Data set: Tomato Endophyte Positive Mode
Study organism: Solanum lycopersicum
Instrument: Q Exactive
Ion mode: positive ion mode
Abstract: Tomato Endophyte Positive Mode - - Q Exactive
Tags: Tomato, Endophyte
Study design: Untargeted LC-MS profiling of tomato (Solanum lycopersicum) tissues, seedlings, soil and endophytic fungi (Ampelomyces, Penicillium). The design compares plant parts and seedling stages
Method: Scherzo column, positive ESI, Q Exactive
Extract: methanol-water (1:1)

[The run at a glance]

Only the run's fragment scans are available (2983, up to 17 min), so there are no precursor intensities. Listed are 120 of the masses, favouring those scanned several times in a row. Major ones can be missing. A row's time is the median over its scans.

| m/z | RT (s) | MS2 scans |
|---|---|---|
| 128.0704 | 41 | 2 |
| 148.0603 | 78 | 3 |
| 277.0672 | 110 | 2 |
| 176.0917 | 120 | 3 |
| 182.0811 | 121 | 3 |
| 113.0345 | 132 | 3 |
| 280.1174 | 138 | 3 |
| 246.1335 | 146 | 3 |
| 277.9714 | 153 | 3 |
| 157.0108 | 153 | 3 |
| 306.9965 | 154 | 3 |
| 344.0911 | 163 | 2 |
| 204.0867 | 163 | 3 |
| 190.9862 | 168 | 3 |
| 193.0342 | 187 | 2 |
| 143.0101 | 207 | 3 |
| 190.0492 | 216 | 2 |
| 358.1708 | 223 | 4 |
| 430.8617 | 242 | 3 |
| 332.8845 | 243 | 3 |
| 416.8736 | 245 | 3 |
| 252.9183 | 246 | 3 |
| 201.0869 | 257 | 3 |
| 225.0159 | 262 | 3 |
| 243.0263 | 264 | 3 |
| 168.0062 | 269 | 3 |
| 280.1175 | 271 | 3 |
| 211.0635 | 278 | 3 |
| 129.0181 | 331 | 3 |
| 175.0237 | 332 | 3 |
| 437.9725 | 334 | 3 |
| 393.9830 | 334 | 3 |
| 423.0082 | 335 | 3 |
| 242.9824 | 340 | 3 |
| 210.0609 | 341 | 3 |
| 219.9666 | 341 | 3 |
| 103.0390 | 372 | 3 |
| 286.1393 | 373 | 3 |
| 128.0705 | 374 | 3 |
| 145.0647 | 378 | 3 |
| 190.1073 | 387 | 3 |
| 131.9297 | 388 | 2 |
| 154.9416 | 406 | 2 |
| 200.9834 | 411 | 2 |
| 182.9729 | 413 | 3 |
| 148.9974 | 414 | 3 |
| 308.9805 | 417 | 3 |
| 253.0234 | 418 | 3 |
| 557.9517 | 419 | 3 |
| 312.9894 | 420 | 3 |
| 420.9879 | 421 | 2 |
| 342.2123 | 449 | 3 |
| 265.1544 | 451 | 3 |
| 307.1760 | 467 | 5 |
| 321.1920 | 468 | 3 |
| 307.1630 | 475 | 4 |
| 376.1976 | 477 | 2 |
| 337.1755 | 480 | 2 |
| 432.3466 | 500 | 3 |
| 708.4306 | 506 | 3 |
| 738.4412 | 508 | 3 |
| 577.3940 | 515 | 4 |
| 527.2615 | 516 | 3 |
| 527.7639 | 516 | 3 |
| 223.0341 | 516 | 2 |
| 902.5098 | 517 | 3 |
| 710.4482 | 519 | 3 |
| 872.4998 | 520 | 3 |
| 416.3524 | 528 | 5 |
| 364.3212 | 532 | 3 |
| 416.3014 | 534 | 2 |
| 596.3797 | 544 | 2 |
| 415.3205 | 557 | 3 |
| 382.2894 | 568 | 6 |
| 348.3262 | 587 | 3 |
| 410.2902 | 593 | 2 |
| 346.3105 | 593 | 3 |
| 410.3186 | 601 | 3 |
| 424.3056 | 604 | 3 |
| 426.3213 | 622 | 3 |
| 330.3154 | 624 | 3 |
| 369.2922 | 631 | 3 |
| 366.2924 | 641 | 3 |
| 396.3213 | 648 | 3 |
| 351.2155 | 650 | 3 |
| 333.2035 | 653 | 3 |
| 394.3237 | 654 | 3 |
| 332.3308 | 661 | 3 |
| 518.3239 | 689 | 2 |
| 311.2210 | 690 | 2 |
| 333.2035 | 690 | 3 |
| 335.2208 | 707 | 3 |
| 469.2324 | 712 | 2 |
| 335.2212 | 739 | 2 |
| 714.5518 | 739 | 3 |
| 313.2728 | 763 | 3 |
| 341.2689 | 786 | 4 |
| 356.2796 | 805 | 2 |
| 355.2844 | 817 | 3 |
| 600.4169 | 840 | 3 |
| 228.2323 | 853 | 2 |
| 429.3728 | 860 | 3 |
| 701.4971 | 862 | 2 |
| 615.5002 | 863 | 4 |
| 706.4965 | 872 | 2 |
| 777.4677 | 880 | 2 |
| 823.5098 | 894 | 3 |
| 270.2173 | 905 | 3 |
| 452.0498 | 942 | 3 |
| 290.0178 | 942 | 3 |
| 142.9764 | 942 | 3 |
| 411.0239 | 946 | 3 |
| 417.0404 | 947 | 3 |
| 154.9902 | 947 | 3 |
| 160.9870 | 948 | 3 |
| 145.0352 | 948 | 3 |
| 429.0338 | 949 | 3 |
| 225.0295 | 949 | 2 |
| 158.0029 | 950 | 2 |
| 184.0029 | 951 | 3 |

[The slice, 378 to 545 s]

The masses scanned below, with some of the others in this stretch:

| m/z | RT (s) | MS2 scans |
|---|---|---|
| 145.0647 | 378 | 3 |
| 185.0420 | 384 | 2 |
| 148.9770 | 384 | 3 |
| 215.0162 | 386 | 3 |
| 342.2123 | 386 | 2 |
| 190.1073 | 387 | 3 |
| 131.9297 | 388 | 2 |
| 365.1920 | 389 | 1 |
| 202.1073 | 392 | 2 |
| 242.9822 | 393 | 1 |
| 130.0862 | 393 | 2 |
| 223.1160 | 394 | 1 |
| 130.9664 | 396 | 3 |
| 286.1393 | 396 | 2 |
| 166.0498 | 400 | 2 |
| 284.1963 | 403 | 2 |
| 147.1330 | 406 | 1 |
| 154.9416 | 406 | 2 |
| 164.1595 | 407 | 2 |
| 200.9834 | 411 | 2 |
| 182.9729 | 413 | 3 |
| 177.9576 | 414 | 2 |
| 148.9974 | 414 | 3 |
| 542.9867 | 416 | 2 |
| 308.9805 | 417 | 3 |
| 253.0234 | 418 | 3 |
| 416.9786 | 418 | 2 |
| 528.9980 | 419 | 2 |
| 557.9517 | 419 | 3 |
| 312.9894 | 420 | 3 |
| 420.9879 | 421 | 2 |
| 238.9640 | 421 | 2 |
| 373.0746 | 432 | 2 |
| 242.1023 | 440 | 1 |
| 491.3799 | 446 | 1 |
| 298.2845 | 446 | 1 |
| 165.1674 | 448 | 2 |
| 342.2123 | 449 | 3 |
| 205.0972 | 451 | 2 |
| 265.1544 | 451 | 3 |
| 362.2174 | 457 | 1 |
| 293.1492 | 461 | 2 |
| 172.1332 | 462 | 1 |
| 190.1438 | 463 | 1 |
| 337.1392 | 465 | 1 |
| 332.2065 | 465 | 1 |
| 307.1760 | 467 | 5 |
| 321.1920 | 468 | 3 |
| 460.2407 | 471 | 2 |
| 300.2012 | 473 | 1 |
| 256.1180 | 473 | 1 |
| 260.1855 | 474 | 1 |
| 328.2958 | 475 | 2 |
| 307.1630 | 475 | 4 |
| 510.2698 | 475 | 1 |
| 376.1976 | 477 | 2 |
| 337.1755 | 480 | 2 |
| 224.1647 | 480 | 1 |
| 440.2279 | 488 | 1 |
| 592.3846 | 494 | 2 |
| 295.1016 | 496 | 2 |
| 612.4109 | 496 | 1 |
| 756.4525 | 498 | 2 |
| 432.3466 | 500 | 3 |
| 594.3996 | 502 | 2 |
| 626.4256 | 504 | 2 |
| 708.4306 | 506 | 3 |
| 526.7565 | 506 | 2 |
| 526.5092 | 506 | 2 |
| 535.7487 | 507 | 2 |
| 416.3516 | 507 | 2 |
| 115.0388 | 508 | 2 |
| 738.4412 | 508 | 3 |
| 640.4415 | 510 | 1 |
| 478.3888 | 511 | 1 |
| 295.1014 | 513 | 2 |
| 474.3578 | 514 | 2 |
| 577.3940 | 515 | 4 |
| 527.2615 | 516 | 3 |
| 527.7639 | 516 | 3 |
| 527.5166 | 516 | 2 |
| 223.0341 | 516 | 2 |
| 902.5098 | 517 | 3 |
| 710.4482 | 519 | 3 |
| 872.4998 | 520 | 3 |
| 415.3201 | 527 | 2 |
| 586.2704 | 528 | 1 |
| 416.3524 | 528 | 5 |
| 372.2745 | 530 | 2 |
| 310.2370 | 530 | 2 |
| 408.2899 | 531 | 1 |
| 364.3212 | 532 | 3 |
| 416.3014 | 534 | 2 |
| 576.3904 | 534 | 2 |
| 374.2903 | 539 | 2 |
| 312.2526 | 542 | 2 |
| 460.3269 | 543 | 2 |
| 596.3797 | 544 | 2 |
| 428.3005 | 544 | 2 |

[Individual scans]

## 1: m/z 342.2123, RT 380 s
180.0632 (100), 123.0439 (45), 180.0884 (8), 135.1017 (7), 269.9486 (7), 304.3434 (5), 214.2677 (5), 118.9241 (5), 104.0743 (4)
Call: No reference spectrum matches. No confident formula. Small ions: 135.1017 C6H15O3+, 123.0439 C7H7O2+.

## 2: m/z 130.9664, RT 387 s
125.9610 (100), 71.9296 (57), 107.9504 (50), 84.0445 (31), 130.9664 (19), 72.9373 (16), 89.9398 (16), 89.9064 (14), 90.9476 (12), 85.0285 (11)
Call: Reads as inorganic or metal-containing ion.

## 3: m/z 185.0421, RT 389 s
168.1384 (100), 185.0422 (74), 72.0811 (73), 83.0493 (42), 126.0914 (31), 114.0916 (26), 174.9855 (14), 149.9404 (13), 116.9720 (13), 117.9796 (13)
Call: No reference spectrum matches. No confident formula. Small ions: 83.0493 C5H7O+.

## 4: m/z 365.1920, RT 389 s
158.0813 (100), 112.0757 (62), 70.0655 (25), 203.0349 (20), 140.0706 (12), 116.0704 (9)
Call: Ion formula probably C15H29N2O8+.
Assigned peaks: m/z 70.0655 C4H8N+; m/z 112.0757 C6H10NO+; m/z 116.0704 C5H10NO2+; m/z 140.0706 C7H10NO2+; m/z 158.0813 C7H12NO3+

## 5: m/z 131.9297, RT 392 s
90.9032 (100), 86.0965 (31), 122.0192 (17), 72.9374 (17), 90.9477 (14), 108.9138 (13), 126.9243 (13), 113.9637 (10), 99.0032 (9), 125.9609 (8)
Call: Reads as inorganic or metal-containing ion.

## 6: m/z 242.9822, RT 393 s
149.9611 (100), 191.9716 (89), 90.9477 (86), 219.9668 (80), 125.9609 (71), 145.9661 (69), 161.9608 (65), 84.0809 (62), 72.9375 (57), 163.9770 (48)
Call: Reads as inorganic or metal-containing ion.

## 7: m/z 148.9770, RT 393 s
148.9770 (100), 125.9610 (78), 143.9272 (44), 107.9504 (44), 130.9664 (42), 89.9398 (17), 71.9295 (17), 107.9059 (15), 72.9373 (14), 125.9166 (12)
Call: Reads as inorganic or metal-containing ion.

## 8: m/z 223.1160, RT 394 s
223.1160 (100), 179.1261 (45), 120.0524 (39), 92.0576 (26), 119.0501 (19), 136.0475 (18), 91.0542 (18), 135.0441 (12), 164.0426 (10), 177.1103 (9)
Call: Ion formula C12H16NO3+; adduct and structure open. What was isolated is the M+1 isotope of that ion.

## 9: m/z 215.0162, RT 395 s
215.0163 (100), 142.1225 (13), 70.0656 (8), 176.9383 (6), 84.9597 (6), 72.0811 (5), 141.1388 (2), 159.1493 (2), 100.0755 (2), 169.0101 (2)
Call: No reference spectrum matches. No confident formula. Losses from the precursor: CH2O2 to 169.0101.

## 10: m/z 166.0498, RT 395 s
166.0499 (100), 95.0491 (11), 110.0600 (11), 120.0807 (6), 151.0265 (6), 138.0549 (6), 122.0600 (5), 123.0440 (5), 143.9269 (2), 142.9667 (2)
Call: Ion C8H8NO3+, likely [M+H]+ of C8H7NO3; structure open.
Candidates for C8H7NO3 [M+H]+, with the chance of each: 0.45 Coixol, COc1ccc2nc(O)oc2c1; 0.11 5-methoxy-3H-1,3-benzoxazol-2-one, COc1ccc2oc(=O)[nH]c2c1; 0.44 other
Assigned peaks: m/z 95.0491 C6H7O+ (C2HNO2 lost); m/z 110.0600 C6H8NO+ (C2O2 lost); m/z 122.0600 C7H8NO+ (CO2 lost); m/z 123.0440 C7H7O2+ (HNCO lost); m/z 138.0549 C7H8NO2+ (CO lost); m/z 151.0265 C7H5NO3+•; m/z 166.0499 C8H8NO3+ (precursor)

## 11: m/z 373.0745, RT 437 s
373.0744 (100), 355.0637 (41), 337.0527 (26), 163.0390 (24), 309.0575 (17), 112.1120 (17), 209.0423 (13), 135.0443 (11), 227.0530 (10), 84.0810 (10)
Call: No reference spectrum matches. Formula candidates: C17H19ClN2NaO2S+, score 0.23. Losses from the precursor: H2O to 355.0637, 2 H2O to 337.0527. Small ions: 112.1120 C7H14N+, 84.0810 C5H10N+. Often a marker: 84.0810 (lysine or pipecolate immonium); isomers are possible.

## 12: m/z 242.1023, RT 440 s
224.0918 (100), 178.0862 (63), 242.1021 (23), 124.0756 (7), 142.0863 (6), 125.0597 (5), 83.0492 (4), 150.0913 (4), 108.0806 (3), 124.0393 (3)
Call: Ion C11H16NO5+, likely [M+H]+ of C11H15NO5; structure open.
Candidates for C11H15NO5 [M+H]+, with the chance of each: 0.16 CC(C)C(NC=C1C(=O)CCOC1=O)C(=O)O; 0.04 CC(C)C(NC(=O)c1ccc(CO)o1)C(=O)O (in silico); 0.80 other
Assigned peaks: m/z 124.0756 C7H10NO+; m/z 125.0597 C7H9O2+; m/z 142.0863 C7H12NO2+; m/z 178.0862 C10H12NO2+ (CH2O2 + H2O lost); m/z 224.0918 C11H14NO4+ (H2O lost); m/z 242.1021 C11H16NO5+ (precursor)

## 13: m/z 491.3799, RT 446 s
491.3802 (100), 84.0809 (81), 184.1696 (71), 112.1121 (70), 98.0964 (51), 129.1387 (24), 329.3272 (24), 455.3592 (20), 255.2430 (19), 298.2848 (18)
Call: Ion C24H51N4O6+, likely [M+H]+ of C24H50N4O6; structure open.
Assigned peaks: m/z 84.0809 C5H10N+; m/z 98.0964 C6H12N+; m/z 112.1121 C7H14N+; m/z 129.1387 C7H17N2+; m/z 184.1696 C11H22NO+; m/z 255.2430 C15H31N2O+; m/z 298.2848 C17H36N3O+; m/z 329.3272 C18H41N4O+; m/z 455.3592 C24H47N4O4+ (2 H2O lost); m/z 491.3802 C24H51N4O6+ (precursor)

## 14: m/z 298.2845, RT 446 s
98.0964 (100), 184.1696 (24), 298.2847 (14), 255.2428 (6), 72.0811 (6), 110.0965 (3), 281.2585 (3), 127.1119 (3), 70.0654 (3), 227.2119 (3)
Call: The ion is best explained as C17H36N3O+.
Assigned peaks: m/z 72.0811 C4H10N+; m/z 98.0964 C6H12N+; m/z 184.1696 C11H22NO+; m/z 255.2428 C15H31N2O+ (C2H5N lost); m/z 298.2847 C17H36N3O+ (precursor)

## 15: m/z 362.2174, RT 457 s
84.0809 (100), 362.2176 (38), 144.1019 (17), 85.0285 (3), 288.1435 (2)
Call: The ion is best explained as C17H32NO7+.

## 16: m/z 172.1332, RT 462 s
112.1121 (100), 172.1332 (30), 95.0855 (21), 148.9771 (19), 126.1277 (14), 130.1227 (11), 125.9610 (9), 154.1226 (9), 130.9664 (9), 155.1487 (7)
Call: Ion formula C9H18NO2+; adduct and structure open.
Assigned peaks: m/z 95.0855 C7H11+ (C2H7NO2 lost); m/z 112.1121 C7H14N+ (C2H4O2 lost); m/z 126.1277 C8H16N+ (CH2O2 lost); m/z 130.1227 C7H16NO+ (C2H2O lost); m/z 154.1226 C9H16NO+ (H2O lost); m/z 172.1332 C9H18NO2+ (precursor)

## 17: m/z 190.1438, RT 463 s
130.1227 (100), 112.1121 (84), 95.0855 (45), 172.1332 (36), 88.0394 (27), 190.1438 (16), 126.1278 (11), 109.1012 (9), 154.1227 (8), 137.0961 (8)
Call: Ion C9H20NO3+, likely [M+H]+ of C9H19NO3; structure open. Class: Carboxylic acids and derivatives.
Candidates for C9H19NO3 [M+H]+, with the chance of each: 0.19 CCCCCC(O)C(N)CC(=O)O (in silico); 0.03 CCCCC(O)CC(N)CC(=O)O (in silico); 0.78 other
Assigned peaks: m/z 88.0394 C3H6NO2+; m/z 95.0855 C7H11+; m/z 109.1012 C8H13+; m/z 112.1121 C7H14N+ (C2H6O3 lost); m/z 126.1278 C8H16N+ (CH2O2 + H2O lost); m/z 130.1227 C7H16NO+ (C2H4O2 lost); m/z 137.0961 C9H13O+ (2 H2O + NH3 lost); m/z 154.1227 C9H16NO+ (2 H2O lost); m/z 172.1332 C9H18NO2+ (H2O lost); m/z 190.1438 C9H20NO3+ (precursor)

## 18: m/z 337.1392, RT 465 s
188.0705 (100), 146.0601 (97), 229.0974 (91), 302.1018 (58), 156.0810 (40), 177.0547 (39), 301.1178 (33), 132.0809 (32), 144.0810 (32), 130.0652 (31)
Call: Ion C16H21N2O6+, likely [M+H]+ of C16H20N2O6; structure open.
Candidates for C16H20N2O6 [M+H]+, with the chance of each: 0.08 NC(Cc1cn(C2OCC(O)C(O)C2O)c2ccccc12)C(=O)O; 0.08 NC(Cc1c(C2OCC(O)C(O)C2O)[nH]c2ccccc12)C(=O)O; 0.05 NC(Cc1cn(C2OC(CO)C(O)C2O)c2ccccc12)C(=O)O (in silico); 0.05 O=C(O)C1Cc2c([nH]c3ccccc23)C(C(O)C(O)C(O)CO)N1; 0.74 other
Assigned peaks: m/z 130.0652 C9H8N+; m/z 132.0809 C9H10N+; m/z 144.0810 C10H10N+; m/z 146.0601 C9H8NO+; m/z 156.0810 C11H10N+; m/z 177.0547 C10H9O3+; m/z 188.0705 C11H10NO2+; m/z 229.0974 C13H13N2O2+; m/z 301.1178 C16H17N2O4+ (2 H2O lost); m/z 302.1018 C16H16NO5+ (H2O + NH3 lost)

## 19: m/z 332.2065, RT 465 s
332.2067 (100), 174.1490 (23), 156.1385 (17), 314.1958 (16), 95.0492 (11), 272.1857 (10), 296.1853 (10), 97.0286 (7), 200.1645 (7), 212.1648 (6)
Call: Ion formula C16H30NO6+; adduct and structure open.
Assigned peaks: m/z 95.0492 C6H7O+; m/z 97.0286 C5H5O2+; m/z 156.1385 C9H18NO+; m/z 174.1490 C9H20NO2+; m/z 200.1645 C11H22NO2+; m/z 212.1648 C12H22NO2+; m/z 272.1857 C14H26NO4+ (C2H4O2 lost); m/z 296.1853 C16H26NO4+ (2 H2O lost); m/z 314.1958 C16H28NO5+ (H2O lost); m/z 332.2067 C16H30NO6+ (precursor)

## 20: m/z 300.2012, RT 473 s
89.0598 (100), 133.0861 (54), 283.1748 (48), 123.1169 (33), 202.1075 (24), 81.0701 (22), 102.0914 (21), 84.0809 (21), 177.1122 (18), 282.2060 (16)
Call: Ion formula C12H30NO7+; adduct and structure open.
Assigned peaks: m/z 81.0701 C6H9+; m/z 89.0598 C4H9O2+; m/z 123.1169 C9H15+; m/z 133.0861 C6H13O3+; m/z 202.1075 C9H16NO4+; m/z 283.1748 C12H27O7+ (NH3 lost)

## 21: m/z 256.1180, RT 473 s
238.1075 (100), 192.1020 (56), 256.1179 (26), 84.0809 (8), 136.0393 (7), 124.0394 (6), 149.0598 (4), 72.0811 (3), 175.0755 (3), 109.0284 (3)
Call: Ion C12H18NO5+, likely [M+H]+ of C12H17NO5; structure open. Class: Carboxylic acids and derivatives.
Assigned peaks: m/z 84.0809 C5H10N+; m/z 124.0394 C6H6NO2+; m/z 136.0393 C7H6NO2+; m/z 149.0598 C9H9O2+; m/z 192.1020 C11H14NO2+ (CH2O2 + H2O lost); m/z 238.1075 C12H16NO4+ (H2O lost); m/z 256.1179 C12H18NO5+ (precursor)

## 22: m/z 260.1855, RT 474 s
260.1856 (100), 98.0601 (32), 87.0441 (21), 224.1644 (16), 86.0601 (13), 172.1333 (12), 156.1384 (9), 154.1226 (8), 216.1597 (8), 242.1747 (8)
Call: Ion formula C13H26NO4+; adduct and structure open. Class: Carboxylic acids and derivatives.
Assigned peaks: m/z 86.0601 C4H8NO+; m/z 87.0441 C4H7O2+; m/z 98.0601 C5H8NO+; m/z 154.1226 C9H16NO+; m/z 156.1384 C9H18NO+; m/z 172.1333 C9H18NO2+ (C4H8O2 lost); m/z 216.1597 C11H22NO3+ (C2H4O lost); m/z 224.1644 C13H22NO2+ (2 H2O lost); m/z 242.1747 C13H24NO3+ (H2O lost); m/z 260.1856 C13H26NO4+ (precursor)

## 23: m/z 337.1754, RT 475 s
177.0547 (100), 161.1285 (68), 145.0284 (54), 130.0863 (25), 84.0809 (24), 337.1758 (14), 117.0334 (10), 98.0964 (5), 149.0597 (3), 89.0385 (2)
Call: Ion C17H25N2O5+, likely [M+H]+ of C17H24N2O5; structure open.
Candidates for C17H24N2O5 [M+H]+, with the chance of each: 0.09 CNC(CCCCNC(=O)C=Cc1ccc(O)c(OC)c1)C(=O)O (in silico); 0.06 CNCCCCC(NC(=O)C=Cc1ccc(O)c(OC)c1)C(=O)O (in silico); 0.85 other
Assigned peaks: m/z 84.0809 C5H10N+; m/z 98.0964 C6H12N+; m/z 117.0334 C8H5O+; m/z 130.0863 C6H12NO2+; m/z 145.0284 C9H5O2+; m/z 161.1285 C7H17N2O2+; m/z 177.0547 C10H9O3+; m/z 337.1758 C17H25N2O5+ (precursor)

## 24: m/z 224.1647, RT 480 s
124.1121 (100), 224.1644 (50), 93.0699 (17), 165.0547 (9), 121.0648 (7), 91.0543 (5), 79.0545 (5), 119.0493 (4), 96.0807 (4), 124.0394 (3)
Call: Formula C13H21NO2, ion [M+H]+. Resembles Tropigline (CC=C(C)C(=O)OC1CC2CCC(C1)N2C) but not peak for peak; possibly an isomer.
Assigned peaks: m/z 91.0543 C7H7+; m/z 93.0699 C7H9+; m/z 96.0807 C6H10N+; m/z 124.1121 C8H14N+; m/z 224.1644 C13H22NO2+ (precursor)

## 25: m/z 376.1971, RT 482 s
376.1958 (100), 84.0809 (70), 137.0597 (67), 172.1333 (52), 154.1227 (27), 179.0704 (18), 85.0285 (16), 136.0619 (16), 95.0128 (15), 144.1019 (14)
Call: The ion is best explained as C17H30NO8+.
Assigned peaks: m/z 84.0809 C5H10N+; m/z 85.0285 C4H5O2+; m/z 95.0128 C5H3O2+; m/z 137.0597 C8H9O2+; m/z 144.1019 C7H14NO2+; m/z 154.1227 C9H16NO+; m/z 172.1333 C9H18NO2+; m/z 179.0704 C10H11O3+; m/z 376.1958 C17H30NO8+ (precursor)

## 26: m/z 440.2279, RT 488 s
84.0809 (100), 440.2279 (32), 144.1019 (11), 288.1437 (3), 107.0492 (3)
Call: Precursor ion composition C22H34NO8+; no structure assigned.

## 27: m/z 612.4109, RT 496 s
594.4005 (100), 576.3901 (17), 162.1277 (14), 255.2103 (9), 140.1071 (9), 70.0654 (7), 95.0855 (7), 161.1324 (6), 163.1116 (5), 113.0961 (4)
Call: Ion formula probably C33H58NO9+.
Assigned peaks: m/z 70.0654 C4H8N+; m/z 95.0855 C7H11+; m/z 113.0961 C7H13O+; m/z 140.1071 C8H14NO+; m/z 161.1324 C12H17+; m/z 162.1277 C11H16N+; m/z 163.1116 C11H15O+; m/z 255.2103 C19H27+; m/z 576.3901 C33H54NO7+ (2 H2O lost); m/z 594.4005 C33H56NO8+ (H2O lost)

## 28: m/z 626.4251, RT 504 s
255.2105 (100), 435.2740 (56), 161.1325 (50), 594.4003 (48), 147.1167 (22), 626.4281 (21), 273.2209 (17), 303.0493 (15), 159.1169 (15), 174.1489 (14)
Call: Ion C34H60NO9+, likely [M+H]+ of C34H59NO9; structure open. Class: Steroids and steroid derivatives.
Assigned peaks: m/z 147.1167 C11H15+; m/z 159.1169 C12H15+; m/z 161.1325 C12H17+; m/z 174.1489 C9H20NO2+; m/z 255.2105 C19H27+; m/z 273.2209 C19H29O+; m/z 435.2740 C25H39O6+; m/z 594.4003 C33H56NO8+ (CH4O lost); m/z 626.4281 C34H60NO9+ (precursor)

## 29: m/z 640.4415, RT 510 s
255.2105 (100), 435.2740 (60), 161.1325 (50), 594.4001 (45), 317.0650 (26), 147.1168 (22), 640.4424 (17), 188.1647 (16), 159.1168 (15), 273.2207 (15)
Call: Ion formula probably C35H62NO9+.
Assigned peaks: m/z 147.1168 C11H15+; m/z 159.1168 C12H15+; m/z 161.1325 C12H17+; m/z 188.1647 C10H22NO2+; m/z 255.2105 C19H27+; m/z 273.2207 C19H29O+; m/z 435.2740 C25H39O6+; m/z 594.4001 C33H56NO8+ (C2H6O lost); m/z 640.4424 C35H62NO9+ (precursor)

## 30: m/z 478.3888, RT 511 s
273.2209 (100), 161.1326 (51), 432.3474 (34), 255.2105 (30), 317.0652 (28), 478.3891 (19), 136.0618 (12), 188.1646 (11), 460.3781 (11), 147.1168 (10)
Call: Ion formula C29H52NO4+; adduct and structure open. Class: Steroids and steroid derivatives.
Assigned peaks: m/z 147.1168 C11H15+; m/z 161.1326 C12H17+; m/z 188.1646 C10H22NO2+; m/z 255.2105 C19H27+; m/z 273.2209 C19H29O+; m/z 432.3474 C27H46NO3+ (C2H6O lost); m/z 460.3781 C29H50NO3+ (H2O lost); m/z 478.3891 C29H52NO4+ (precursor)

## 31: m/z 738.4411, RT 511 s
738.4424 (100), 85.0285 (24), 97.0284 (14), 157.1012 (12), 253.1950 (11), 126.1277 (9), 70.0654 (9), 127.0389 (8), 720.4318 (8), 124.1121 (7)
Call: Ion C39H64NO12+, likely [M+H]+ of C39H63NO12; structure open.
Candidates for C39H63NO12 [M+H]+, with the chance of each: 0.07 CC1CCC2(NC1)OC1CC3C4CC=C5CC(OC6OC(CO)C(O)C(OC7OC(CO)C(O)C(O)C7O)C6O)CCC5(C)C4CCC3(C)C1C2C; 0.05 CC1CCC2(NC1)OC1CC3C4CC=C5CC(OC6OC(CO)C(OC7OC(CO)C(O)C(O)C7O)C(O)C6O)CCC5(C)C4CCC3(C)C1C2C (in silico); 0.88 other
Assigned peaks: m/z 70.0654 C4H8N+; m/z 85.0285 C4H5O2+; m/z 97.0284 C5H5O2+; m/z 124.1121 C8H14N+; m/z 126.1277 C8H16N+; m/z 127.0389 C6H7O3+; m/z 157.1012 C12H13+; m/z 253.1950 C19H25+; m/z 720.4318 C39H62NO11+ (H2O lost); m/z 738.4424 C39H64NO12+ (precursor)

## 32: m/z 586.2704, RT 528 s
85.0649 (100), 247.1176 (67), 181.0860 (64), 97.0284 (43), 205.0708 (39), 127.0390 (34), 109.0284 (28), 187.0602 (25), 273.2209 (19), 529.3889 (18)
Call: Ion C24H44NO15+, likely [M+NH4]+ of C24H40O15; structure open.
Assigned peaks: m/z 85.0649 C5H9O+; m/z 97.0284 C5H5O2+; m/z 109.0284 C6H5O2+; m/z 127.0390 C6H7O3+; m/z 181.0860 C10H13O3+; m/z 187.0602 C8H11O5+; m/z 205.0708 C8H13O6+; m/z 247.1176 C11H19O6+; m/z 273.2209 C19H29O+

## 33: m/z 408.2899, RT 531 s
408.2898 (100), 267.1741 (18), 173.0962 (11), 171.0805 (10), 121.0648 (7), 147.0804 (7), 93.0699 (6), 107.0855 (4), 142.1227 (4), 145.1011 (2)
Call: Ion formula C27H38NO2+; adduct and structure open.
Assigned peaks: m/z 93.0699 C7H9+; m/z 107.0855 C8H11+; m/z 121.0648 C8H9O+; m/z 142.1227 C8H16NO+; m/z 145.1011 C11H13+; m/z 147.0804 C10H11O+; m/z 171.0805 C12H11O+; m/z 173.0962 C12H13O+; m/z 267.1741 C19H23O+; m/z 408.2898 C27H38NO2+ (precursor)

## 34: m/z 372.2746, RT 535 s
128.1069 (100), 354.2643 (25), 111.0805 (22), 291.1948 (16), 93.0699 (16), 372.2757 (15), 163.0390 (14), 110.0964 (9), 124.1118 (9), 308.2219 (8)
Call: Ion C20H38NO5+, likely [M+H]+ of C20H37NO5; structure open.
Assigned peaks: m/z 93.0699 C7H9+; m/z 110.0964 C7H12N+; m/z 111.0805 C7H11O+; m/z 124.1118 C8H14N+; m/z 128.1069 C7H14NO+; m/z 163.0390 C9H7O3+; m/z 291.1948 C18H27O3+; m/z 308.2219 C18H30NO3+; m/z 354.2643 C20H36NO4+ (H2O lost); m/z 372.2757 C20H38NO5+ (precursor)

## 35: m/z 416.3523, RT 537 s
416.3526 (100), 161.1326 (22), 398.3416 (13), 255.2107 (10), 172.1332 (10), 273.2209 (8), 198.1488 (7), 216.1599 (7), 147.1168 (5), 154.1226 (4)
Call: [M+H]+ of C27H45NO2. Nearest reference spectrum Tomatidine, CC1CCC2(NC1)OC1CC3C4CCC5CC(O)CCC5(C)C4CCC3(C)C1C2C; the fit is partial, so an isomer is as likely.
Assigned peaks: m/z 147.1168 C11H15+; m/z 161.1326 C12H17+; m/z 255.2107 C19H27+; m/z 273.2209 C19H29O+; m/z 398.3416 C27H44NO+ (H2O lost); m/z 416.3526 C27H46NO2+ (precursor)

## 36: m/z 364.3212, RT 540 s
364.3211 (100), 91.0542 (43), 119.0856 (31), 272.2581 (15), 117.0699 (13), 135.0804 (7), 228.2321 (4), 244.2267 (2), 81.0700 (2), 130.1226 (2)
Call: Ion formula C23H42NO2+; adduct and structure open.
Assigned peaks: m/z 81.0700 C6H9+; m/z 91.0542 C7H7+; m/z 117.0699 C9H9+; m/z 119.0856 C9H11+; m/z 130.1226 C7H16NO+; m/z 135.0804 C9H11O+; m/z 228.2321 C14H30NO+; m/z 244.2267 C14H30NO2+; m/z 272.2581 C16H34NO2+ (C7H8 lost); m/z 364.3211 C23H42NO2+ (precursor)

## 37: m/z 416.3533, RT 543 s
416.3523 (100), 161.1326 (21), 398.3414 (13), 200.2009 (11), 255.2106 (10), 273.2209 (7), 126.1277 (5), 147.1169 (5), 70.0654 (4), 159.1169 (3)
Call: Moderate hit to Tomatidine, CC1CCC2(NC1)OC1CC3C4CCC5CC(O)CCC5(C)C4CCC3(C)C1C2C; C27H45NO2 as [M+H]+. The formula is firmer than the structure.
Assigned peaks: m/z 70.0654 C4H8N+; m/z 126.1277 C8H16N+; m/z 147.1169 C11H15+; m/z 159.1169 C12H15+; m/z 161.1326 C12H17+; m/z 255.2106 C19H27+; m/z 273.2209 C19H29O+; m/z 398.3414 C27H44NO+ (H2O lost); m/z 416.3523 C27H46NO2+ (precursor)

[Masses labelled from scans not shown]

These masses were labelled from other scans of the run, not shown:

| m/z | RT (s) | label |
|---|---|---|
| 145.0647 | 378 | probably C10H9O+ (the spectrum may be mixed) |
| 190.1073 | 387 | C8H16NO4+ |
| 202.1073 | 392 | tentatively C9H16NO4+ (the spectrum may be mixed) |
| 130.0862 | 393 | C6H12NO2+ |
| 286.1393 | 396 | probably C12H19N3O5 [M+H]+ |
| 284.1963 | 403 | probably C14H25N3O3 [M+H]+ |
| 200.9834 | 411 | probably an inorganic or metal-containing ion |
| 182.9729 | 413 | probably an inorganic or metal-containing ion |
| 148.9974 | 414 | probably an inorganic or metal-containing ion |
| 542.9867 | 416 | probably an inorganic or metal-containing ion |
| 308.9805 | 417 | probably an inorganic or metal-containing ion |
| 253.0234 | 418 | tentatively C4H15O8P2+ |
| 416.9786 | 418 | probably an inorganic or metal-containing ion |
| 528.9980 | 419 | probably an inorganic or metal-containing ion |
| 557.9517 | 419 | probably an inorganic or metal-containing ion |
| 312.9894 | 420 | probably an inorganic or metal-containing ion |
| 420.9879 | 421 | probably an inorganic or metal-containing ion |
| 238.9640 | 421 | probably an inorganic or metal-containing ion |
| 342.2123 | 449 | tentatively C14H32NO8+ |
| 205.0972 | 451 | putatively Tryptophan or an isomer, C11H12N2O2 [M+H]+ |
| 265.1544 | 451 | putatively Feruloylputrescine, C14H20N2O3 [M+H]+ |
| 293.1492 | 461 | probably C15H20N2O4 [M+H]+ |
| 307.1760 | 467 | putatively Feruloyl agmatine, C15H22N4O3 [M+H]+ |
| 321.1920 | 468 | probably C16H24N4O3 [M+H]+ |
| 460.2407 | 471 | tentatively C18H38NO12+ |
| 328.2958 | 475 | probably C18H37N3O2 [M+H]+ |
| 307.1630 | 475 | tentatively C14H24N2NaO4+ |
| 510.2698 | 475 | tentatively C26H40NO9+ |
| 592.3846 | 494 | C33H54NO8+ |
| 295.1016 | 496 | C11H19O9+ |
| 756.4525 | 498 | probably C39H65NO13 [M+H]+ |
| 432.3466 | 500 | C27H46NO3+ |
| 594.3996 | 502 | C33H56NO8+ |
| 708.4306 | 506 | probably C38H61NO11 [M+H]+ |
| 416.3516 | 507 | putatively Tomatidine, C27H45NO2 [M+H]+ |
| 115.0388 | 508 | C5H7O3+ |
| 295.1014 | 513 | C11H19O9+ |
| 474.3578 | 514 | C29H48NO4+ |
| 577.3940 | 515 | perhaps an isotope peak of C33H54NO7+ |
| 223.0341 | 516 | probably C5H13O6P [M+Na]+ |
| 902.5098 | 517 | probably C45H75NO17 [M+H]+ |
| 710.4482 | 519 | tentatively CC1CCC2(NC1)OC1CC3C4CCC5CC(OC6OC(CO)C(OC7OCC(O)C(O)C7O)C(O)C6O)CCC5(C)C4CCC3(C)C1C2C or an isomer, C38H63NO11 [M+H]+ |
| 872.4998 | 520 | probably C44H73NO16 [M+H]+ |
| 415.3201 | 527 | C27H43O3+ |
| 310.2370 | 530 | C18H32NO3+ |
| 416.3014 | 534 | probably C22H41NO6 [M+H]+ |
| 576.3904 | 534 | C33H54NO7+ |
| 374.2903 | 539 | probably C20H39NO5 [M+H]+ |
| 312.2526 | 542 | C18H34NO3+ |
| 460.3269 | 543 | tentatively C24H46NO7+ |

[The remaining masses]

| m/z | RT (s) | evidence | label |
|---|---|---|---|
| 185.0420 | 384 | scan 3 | not assigned |
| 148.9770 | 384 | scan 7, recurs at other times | probably an inorganic or metal-containing ion (perhaps background, or a peak's tail) |
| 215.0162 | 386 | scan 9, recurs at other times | not assigned (perhaps background, or a peak's tail) |
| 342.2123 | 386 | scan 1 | not assigned |
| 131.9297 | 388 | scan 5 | probably an inorganic or metal-containing ion |
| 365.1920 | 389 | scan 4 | tentatively C15H29N2O8+ |
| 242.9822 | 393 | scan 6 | probably an inorganic or metal-containing ion |
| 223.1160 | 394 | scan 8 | perhaps an isotope peak of C12H16NO3+ |
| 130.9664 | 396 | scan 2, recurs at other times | probably an inorganic or metal-containing ion (perhaps background, or a peak's tail) |
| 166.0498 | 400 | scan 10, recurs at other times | probably C8H7NO3 [M+H]+ (perhaps background, or a peak's tail) |
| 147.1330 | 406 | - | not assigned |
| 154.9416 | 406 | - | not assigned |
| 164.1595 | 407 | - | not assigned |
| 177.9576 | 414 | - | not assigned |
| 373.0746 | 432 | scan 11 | not assigned |
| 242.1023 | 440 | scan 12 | probably C11H15NO5 [M+H]+ |
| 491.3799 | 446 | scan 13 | probably C24H50N4O6 [M+H]+ |
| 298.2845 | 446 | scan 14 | C17H36N3O+ |
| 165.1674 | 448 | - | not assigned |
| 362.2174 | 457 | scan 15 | C17H32NO7+ |
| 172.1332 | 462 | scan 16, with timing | probably [M+H-H2O]+ of the molecule that gives 190.1438 (C9H19NO3) |
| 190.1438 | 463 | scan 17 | probably C9H19NO3 [M+H]+ |
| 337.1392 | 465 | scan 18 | probably C16H20N2O6 [M+H]+ |
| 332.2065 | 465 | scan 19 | C16H30NO6+ |
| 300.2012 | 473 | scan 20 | C12H30NO7+ |
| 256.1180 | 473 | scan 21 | probably C12H17NO5 [M+H]+ |
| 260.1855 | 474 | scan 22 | C13H26NO4+ |
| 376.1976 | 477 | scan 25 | C17H30NO8+ |
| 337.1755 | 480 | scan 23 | probably C17H24N2O5 [M+H]+ |
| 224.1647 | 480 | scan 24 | tentatively Tropigline or an isomer, C13H21NO2 [M+H]+ |
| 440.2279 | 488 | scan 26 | C22H34NO8+ |
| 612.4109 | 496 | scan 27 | tentatively C33H58NO9+ |
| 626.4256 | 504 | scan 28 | probably C34H59NO9 [M+H]+ |
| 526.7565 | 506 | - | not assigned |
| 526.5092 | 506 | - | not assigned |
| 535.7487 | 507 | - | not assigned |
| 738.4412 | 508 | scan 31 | probably C39H63NO12 [M+H]+ |
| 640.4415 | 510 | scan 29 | tentatively C35H62NO9+ |
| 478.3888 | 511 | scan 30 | C29H52NO4+ |
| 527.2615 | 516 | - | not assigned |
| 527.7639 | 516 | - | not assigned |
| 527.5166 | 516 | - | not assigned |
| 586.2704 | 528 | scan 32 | probably C24H40O15 [M+NH4]+ |
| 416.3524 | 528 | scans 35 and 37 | tentatively Tomatidine or an isomer, C27H45NO2 [M+H]+ |
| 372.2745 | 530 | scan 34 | probably C20H37NO5 [M+H]+ |
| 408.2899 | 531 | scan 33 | C27H38NO2+ |
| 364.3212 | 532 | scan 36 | C23H42NO2+ |
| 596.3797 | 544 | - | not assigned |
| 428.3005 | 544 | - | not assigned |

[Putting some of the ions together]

- At 463 s, 2 masses probably come from one molecule, C9H19NO3: 190.1438 [M+H]+ and 172.1332 [M+H-H2O]+.